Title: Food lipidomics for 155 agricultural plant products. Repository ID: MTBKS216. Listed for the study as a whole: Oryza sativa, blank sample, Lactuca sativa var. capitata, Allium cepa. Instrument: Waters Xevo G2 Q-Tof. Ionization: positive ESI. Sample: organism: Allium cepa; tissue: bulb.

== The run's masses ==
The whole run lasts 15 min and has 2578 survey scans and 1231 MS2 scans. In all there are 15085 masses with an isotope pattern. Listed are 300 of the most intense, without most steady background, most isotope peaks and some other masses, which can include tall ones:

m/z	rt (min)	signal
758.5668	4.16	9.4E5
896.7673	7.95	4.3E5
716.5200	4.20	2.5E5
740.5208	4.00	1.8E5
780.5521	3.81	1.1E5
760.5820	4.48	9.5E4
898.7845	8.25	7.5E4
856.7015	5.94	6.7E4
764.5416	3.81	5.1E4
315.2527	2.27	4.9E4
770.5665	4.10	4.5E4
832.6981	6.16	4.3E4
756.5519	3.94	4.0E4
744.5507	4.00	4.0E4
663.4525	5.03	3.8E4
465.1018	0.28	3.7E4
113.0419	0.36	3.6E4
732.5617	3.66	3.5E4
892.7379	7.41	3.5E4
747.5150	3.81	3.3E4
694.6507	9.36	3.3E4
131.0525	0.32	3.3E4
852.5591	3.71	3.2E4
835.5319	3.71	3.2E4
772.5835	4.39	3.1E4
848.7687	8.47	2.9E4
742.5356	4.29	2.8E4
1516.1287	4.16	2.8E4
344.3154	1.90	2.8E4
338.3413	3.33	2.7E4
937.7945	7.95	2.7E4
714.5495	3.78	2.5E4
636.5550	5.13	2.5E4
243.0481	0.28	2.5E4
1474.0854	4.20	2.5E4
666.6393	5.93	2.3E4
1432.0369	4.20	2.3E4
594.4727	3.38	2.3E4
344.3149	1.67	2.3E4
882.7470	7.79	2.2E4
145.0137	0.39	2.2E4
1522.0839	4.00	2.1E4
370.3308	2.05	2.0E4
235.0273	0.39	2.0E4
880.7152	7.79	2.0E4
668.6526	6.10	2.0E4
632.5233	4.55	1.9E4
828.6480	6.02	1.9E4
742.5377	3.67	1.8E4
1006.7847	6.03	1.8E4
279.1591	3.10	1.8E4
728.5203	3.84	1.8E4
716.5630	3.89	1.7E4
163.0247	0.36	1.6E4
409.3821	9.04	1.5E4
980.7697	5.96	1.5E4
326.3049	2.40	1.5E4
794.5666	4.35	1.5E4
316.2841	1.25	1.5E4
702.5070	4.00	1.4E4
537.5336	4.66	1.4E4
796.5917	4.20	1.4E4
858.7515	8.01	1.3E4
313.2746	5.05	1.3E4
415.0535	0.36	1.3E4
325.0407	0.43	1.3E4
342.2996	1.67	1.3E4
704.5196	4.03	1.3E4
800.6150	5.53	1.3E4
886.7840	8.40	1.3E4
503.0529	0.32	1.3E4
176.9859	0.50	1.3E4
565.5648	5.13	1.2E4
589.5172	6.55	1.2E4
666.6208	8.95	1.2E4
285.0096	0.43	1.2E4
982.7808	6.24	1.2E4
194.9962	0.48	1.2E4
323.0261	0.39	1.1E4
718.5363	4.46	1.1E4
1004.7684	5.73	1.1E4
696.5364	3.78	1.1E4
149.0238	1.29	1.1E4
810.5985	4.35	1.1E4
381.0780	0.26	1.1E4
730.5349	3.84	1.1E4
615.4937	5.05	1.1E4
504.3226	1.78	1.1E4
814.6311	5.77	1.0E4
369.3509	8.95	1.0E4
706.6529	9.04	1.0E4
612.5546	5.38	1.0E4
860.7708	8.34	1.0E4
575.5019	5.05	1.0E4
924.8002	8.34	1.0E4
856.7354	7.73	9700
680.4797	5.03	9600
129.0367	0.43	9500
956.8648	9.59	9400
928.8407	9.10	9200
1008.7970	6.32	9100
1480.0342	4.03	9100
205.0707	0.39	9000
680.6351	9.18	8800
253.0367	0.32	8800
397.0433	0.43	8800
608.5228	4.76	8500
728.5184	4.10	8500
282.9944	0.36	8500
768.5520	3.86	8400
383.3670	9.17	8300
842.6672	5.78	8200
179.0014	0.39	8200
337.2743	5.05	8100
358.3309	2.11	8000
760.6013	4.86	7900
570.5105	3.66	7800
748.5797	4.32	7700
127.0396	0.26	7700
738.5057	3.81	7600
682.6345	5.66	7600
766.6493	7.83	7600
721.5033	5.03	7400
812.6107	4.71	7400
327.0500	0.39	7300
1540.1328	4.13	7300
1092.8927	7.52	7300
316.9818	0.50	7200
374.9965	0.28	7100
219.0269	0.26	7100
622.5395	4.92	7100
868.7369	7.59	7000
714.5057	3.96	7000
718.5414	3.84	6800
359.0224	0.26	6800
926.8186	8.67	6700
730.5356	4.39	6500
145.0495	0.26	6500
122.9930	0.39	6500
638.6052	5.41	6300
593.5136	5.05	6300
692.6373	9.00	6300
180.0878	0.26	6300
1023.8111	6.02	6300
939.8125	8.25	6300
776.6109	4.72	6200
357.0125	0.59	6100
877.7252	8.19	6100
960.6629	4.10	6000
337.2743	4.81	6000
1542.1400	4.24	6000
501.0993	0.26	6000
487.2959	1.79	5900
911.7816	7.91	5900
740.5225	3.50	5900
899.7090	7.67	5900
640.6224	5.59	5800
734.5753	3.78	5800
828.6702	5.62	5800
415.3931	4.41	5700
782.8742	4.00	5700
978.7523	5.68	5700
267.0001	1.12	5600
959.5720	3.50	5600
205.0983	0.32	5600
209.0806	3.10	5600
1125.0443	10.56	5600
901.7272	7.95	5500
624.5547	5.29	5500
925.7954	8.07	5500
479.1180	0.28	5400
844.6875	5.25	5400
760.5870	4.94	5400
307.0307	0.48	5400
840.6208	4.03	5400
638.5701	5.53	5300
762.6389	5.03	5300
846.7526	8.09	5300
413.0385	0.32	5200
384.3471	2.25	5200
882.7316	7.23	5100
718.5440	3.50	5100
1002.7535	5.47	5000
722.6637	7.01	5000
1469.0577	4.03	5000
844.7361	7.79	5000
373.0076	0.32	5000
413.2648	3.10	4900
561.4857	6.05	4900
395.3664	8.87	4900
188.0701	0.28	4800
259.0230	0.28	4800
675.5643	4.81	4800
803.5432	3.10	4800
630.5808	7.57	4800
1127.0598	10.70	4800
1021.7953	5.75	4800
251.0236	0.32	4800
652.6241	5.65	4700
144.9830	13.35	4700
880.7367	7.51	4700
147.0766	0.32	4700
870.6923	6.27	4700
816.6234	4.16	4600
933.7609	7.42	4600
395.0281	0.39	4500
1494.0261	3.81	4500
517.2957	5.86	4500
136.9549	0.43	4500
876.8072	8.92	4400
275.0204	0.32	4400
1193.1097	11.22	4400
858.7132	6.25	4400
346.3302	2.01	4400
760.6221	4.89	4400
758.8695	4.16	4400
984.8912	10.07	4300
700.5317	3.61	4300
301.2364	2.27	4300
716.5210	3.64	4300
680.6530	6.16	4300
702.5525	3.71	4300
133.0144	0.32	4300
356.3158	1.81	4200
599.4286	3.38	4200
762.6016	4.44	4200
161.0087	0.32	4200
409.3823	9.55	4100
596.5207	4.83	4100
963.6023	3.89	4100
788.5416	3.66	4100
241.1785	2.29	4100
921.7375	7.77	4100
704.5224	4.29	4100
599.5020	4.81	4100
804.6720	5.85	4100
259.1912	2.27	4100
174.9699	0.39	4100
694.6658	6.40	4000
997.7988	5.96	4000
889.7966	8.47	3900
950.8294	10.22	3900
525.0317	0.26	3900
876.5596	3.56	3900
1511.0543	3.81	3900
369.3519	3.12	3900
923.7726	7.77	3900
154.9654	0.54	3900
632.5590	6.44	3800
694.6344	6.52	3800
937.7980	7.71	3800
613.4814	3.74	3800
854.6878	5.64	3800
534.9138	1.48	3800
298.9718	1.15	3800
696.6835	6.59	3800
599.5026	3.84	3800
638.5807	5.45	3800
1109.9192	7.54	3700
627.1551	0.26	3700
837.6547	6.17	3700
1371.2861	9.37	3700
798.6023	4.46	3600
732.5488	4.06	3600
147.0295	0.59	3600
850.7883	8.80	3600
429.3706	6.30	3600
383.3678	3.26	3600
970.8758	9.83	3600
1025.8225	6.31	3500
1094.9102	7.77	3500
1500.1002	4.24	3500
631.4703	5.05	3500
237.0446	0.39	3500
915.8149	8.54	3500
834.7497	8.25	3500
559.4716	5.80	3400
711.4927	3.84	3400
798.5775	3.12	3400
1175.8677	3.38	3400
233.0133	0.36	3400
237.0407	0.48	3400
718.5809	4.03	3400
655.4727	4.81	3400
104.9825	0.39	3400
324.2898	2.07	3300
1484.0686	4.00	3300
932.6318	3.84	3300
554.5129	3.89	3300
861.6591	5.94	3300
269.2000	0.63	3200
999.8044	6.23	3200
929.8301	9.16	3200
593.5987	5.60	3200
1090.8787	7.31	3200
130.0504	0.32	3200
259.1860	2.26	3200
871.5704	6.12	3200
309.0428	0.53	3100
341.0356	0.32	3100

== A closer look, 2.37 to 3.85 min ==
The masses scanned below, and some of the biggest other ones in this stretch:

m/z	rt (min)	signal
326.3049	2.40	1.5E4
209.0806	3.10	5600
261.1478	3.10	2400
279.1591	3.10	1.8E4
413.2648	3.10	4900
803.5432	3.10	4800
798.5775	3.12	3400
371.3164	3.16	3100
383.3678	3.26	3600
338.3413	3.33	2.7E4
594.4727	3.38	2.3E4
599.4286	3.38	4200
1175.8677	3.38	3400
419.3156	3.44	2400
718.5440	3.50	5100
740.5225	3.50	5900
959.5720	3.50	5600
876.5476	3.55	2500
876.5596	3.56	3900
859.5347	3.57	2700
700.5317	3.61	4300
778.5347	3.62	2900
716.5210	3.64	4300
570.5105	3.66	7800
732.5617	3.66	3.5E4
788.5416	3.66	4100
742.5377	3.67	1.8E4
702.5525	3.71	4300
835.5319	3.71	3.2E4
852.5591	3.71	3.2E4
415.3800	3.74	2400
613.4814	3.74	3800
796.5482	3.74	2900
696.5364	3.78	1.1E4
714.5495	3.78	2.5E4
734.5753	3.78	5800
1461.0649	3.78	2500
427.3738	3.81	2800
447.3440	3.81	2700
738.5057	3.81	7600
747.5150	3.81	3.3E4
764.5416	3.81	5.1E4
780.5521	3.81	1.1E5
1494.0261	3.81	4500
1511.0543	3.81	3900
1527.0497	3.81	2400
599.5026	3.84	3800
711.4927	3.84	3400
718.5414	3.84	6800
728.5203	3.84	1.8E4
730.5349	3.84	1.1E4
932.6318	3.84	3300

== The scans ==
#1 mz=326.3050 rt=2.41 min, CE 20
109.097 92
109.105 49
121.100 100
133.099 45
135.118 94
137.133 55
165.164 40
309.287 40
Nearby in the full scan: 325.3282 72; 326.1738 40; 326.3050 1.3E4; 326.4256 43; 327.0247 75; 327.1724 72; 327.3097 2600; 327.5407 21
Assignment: Composition C20H40NO2+; not identified further. Estimated probability 0.98.
Possible structures for C20H36O2 [M+NH4]+ (probability):
  C=C1CCC2C(C)(CO)CCCC2(C)C1CCC(C)CCO: 11%
  CC(CCCC(C)(C)O)C1CCC2C(=CCO)CCCC21C: 4%
  C=C1CCC2C(C)(CO)CCCC2(C)C1CCC(C)(O)CC: 3%
  none of these: 82%

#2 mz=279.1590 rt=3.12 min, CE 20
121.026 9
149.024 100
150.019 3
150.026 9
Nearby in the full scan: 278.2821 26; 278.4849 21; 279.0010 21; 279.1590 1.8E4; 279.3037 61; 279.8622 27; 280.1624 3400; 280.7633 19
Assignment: Ion C16H23O4+, likely [M+H]+ of C16H22O4; structure open. Estimated probability 0.95. Class: Benzene and substituted derivatives.

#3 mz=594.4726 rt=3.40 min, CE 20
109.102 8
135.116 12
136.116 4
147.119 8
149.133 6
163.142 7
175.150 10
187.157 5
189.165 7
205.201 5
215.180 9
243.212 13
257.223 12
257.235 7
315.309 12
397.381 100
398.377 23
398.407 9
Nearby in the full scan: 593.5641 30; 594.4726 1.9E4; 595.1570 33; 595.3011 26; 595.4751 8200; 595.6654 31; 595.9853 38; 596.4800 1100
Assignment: Composition C35H64NO6+; not identified further. Estimated probability 0.99. Class: Steroids and steroid derivatives.

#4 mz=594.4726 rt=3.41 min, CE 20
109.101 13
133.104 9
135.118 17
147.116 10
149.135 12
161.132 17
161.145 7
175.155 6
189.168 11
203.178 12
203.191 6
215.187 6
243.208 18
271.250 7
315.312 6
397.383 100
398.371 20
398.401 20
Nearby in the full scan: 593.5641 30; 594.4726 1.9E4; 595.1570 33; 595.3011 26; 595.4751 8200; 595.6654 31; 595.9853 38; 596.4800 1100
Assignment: Composition C35H64NO6+; not identified further. Estimated probability 0.99. Class: Steroids and steroid derivatives.

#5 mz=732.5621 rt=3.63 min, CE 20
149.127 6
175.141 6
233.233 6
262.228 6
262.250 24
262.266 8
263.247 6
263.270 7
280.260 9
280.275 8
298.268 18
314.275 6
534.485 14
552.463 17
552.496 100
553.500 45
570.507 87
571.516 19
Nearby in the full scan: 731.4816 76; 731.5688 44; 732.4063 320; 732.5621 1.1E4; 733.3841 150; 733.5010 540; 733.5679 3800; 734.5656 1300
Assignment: Ion C40H78NO10+, likely [M+H]+ of C40H77NO10; structure open. Estimated probability 0.92.

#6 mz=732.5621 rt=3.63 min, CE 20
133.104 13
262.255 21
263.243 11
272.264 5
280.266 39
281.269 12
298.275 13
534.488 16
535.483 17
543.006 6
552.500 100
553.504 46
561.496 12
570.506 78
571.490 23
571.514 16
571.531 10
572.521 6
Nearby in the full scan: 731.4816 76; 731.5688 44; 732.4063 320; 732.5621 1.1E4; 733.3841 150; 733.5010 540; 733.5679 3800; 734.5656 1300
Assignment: Ion C40H78NO10+, likely [M+H]+ of C40H77NO10; structure open. Estimated probability 0.95.

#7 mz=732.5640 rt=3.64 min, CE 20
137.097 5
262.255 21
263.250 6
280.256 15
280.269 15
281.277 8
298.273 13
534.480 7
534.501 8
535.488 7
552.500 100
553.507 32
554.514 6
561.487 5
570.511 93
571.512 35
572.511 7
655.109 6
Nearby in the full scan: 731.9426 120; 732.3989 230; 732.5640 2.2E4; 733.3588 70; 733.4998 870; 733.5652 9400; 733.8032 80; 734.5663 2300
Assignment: Ion C40H78NO10+, likely [M+H]+ of C40H77NO10; structure open. Estimated probability 0.95. Class: Sphingolipids.

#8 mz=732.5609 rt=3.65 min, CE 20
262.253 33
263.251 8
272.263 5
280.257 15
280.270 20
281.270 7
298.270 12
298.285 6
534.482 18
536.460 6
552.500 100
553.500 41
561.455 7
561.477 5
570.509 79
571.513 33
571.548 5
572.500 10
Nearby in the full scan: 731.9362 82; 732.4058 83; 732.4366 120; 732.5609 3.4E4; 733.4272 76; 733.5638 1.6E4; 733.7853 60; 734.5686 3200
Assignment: Ion C40H78NO10+, likely [M+H]+ of C40H77NO10; structure open. Estimated probability 0.95. Class: Sphingolipids.

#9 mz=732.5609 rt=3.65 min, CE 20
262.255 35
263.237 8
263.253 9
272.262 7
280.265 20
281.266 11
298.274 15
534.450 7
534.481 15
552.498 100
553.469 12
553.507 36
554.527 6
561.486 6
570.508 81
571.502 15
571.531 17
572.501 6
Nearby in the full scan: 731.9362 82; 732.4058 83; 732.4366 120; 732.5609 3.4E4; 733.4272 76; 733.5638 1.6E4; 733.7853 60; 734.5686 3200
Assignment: Ion C40H78NO10+, likely [M+H]+ of C40H77NO10; structure open. Estimated probability 0.91. Class: Sphingolipids.

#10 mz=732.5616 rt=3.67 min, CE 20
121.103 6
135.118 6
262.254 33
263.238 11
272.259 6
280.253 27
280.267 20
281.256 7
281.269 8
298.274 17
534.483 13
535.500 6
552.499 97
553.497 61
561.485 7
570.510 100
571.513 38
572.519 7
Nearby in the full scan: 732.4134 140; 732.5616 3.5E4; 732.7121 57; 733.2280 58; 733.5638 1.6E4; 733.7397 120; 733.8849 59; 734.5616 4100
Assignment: Ion C40H78NO10+, likely [M+H]+ of C40H77NO10; structure open. Estimated probability 0.96. Class: Sphingolipids.

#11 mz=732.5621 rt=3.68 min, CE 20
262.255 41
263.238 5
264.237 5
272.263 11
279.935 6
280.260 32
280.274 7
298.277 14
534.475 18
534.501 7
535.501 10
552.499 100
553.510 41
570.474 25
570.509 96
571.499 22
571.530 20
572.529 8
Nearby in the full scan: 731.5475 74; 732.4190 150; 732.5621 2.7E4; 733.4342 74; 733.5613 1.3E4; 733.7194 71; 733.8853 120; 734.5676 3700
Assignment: Ion C40H78NO10+, likely [M+H]+ of C40H77NO10; structure open. Estimated probability 0.94. Class: Sphingolipids.

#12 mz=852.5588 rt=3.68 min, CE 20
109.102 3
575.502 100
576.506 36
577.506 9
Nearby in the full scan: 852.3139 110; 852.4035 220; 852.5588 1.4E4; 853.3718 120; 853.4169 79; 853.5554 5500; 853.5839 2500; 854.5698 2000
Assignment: phosphatidylinositol; PI 34:2; C43H79O13P; [M+NH4]+. Sum composition; the individual chains are not resolved.

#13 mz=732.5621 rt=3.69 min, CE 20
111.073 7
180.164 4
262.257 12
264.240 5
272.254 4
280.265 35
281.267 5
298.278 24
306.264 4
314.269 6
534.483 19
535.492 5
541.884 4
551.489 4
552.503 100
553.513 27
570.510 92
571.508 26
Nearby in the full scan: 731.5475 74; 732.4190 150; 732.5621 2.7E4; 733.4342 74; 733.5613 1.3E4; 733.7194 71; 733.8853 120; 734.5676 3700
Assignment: Ion C40H78NO10+, likely [M+H]+ of C40H77NO10; structure open. Estimated probability 0.96. Class: Sphingolipids.

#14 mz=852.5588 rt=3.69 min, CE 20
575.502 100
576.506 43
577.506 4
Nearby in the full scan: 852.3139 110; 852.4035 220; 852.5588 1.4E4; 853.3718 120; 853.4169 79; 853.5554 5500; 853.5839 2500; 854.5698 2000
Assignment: PI 34:2, C43H79O13P, [M+NH4]+; phosphatidylinositol by its class-specific fragments. Only the total of carbons and double bonds is known.

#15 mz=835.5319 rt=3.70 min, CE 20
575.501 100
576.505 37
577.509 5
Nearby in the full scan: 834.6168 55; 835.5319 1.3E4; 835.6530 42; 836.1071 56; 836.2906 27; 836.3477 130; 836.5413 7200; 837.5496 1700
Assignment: Comes out with scan 12, and together they fit one molecule, C43H79O13P, as [M+NH4]+ there and [M+H]+ here. Tentatively the lipid PI 34:2 (C43H79O13P, [M+H]+). Estimated probability 0.64.

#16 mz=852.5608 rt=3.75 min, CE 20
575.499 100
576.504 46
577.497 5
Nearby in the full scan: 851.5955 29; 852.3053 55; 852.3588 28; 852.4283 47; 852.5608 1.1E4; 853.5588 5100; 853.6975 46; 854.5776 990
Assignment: Lipid: PI 34:2 (C43H79O13P, [M+NH4]+). Sum composition; the individual chains are not resolved.

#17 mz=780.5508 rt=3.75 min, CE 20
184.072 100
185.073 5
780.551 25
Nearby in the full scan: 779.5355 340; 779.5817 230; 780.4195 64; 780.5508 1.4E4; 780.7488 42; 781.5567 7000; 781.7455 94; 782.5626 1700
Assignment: [M+H]+ of PC 36:5, C44H78NO8P (rule-based lipid annotation).

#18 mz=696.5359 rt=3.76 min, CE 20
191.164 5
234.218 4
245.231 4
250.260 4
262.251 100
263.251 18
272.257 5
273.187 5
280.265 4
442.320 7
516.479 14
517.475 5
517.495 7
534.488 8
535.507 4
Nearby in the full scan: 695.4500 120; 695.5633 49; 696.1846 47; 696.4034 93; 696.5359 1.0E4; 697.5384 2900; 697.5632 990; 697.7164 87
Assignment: Composition C40H74NO8+; not identified further. A better scan would help confirm this.

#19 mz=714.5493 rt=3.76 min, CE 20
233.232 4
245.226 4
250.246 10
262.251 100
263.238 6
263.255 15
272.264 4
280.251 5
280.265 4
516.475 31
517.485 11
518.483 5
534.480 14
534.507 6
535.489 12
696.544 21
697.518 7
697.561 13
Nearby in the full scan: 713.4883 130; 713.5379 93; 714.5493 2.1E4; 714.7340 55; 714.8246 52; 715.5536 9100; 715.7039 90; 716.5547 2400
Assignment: Tentatively the lipid HexCer 34:2;O3 (C40H75NO9, [M+H]+). Estimated probability 0.50.

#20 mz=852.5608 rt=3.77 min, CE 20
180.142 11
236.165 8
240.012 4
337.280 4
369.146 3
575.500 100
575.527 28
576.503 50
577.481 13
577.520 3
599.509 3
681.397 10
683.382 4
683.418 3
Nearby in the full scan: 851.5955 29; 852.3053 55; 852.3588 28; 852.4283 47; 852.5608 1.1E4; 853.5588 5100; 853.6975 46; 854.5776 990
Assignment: [M+NH4]+ of PI 34:2, C43H79O13P (rule-based lipid annotation).

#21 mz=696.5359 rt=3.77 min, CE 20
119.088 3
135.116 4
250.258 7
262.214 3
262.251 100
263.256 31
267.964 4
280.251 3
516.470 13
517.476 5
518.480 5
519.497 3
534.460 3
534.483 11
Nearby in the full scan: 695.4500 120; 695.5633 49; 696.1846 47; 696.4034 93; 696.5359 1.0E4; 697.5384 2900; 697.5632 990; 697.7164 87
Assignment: Appears at about the same time as scan 19, and the two masses fit one molecule, C40H75NO9, as [M+H]+ there and [M+H-H2O]+ here. The ion is then C40H74NO8+.

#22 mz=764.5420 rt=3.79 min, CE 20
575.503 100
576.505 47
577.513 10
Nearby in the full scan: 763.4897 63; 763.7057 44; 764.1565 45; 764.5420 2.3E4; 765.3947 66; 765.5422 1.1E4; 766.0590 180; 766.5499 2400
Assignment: Lipid: PG 34:2 (C40H75O10P, [M+NH4]+).

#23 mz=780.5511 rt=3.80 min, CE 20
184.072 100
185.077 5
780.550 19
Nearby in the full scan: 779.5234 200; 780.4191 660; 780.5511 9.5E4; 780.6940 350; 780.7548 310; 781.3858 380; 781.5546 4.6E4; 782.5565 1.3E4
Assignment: Ion C44H79NO8P+, likely [M+H]+ of C44H78NO8P; structure open. Estimated probability 0.99. Class: Glycerophospholipids.

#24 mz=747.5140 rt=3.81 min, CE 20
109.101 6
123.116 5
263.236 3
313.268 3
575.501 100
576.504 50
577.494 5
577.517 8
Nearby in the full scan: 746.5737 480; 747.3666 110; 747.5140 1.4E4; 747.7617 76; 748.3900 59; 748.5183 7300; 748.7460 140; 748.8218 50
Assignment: Appears at about the same time as scan 22, and the two masses fit one molecule, C40H75O10P, as [M+NH4]+ there and [M+H]+ here. So this ion is probably C40H76O10P+.

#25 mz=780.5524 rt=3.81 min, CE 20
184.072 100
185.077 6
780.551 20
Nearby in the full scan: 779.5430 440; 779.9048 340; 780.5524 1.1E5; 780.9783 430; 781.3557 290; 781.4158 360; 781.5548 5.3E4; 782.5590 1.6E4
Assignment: Ion C44H79NO8P+, likely [M+H]+ of C44H78NO8P; structure open. A better scan would help confirm this. Estimated probability 0.90.

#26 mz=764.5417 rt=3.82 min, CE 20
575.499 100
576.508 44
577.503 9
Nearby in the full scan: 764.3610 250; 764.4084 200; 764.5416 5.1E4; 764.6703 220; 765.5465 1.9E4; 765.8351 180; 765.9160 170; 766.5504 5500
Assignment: Composition C40H79NO10P+; not identified further. Estimated probability 0.98. Class: Glycerophospholipids.

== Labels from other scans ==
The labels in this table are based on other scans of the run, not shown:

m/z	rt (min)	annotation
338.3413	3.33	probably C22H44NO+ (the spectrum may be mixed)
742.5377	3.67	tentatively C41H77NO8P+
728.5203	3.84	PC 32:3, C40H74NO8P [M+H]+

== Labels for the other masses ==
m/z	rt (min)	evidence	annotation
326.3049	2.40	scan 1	C20H40NO2+
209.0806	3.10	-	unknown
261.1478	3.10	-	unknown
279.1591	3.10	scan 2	probably C16H22O4 [M+H]+
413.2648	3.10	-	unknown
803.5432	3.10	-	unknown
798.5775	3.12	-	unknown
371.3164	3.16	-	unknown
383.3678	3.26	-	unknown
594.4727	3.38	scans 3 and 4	C35H64NO6+, which with 599.4286 and 1175.8677 fits [M+NH4]+ of C35H60O6
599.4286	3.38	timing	probably [M+Na]+ of the molecule that gives 594.4727 (C35H60O6)
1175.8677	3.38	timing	probably [2M+Na]+ of the molecule that gives 594.4727 (C35H60O6)
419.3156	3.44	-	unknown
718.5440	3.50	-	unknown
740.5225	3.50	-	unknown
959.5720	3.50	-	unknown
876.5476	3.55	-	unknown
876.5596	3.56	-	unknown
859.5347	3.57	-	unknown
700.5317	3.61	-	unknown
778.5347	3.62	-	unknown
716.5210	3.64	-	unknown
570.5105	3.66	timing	probably an in-source fragment of the molecule that gives 732.5617 (C40H77NO10)
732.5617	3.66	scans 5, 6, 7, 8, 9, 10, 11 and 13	probably C40H77NO10 [M+H]+
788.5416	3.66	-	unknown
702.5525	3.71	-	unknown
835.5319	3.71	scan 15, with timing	probably [M+H]+ of the molecule that gives 852.5591 (PI 34:2)
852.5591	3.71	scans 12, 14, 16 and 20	PI 34:2, C43H79O13P [M+NH4]+
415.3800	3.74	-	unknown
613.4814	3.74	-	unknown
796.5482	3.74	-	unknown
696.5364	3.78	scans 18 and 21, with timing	probably [M+H-H2O]+ of the molecule that gives 714.5495 (tentatively HexCer 34:2;O3)
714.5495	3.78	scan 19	tentatively HexCer 34:2;O3, C40H75NO9 [M+H]+
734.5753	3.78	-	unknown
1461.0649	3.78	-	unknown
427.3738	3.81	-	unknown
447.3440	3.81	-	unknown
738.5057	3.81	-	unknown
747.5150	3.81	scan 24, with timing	probably [M+H]+ of the molecule that gives 764.5416 (PG 34:2 or its isomer BMP)
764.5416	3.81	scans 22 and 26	PG 34:2 or its isomer BMP, C40H75O10P [M+NH4]+
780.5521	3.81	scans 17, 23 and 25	PC 36:5, C44H78NO8P [M+H]+
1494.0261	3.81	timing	probably [2M+H]+ of the molecule that gives 764.5416 (PG 34:2 or its isomer BMP)
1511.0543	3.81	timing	probably [2M+NH4]+ of the molecule that gives 764.5416 (PG 34:2 or its isomer BMP)
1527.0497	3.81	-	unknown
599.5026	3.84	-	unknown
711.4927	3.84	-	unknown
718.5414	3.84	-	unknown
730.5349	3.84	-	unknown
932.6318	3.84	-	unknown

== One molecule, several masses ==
- At 3.38 min, 3 masses probably come from one molecule, C35H60O6: 594.4727 [M+NH4]+, 599.4286 [M+Na]+ and 1175.8677 [2M+Na]+.
- At 3.66 min, 2 masses probably come from one molecule, C40H77NO10: 732.5617 [M+H]+ and 570.5105 fragment.
- At 3.71 min, 2 masses probably come from one molecule, PI 34:2 (C43H79O13P): 852.5591 [M+NH4]+ and 835.5319 [M+H]+.
- At 3.78 min, 2 masses probably come from one molecule, tentatively HexCer 34:2;O3 (C40H75NO9): 714.5495 [M+H]+ and 696.5364 [M+H-H2O]+.
- At 3.81 min, 4 masses probably come from one molecule, PG 34:2 or its isomer BMP (C40H75O10P): 764.5416 [M+NH4]+, 747.5150 [M+H]+, 1494.0261 [2M+H]+ and 1511.0543 [2M+NH4]+.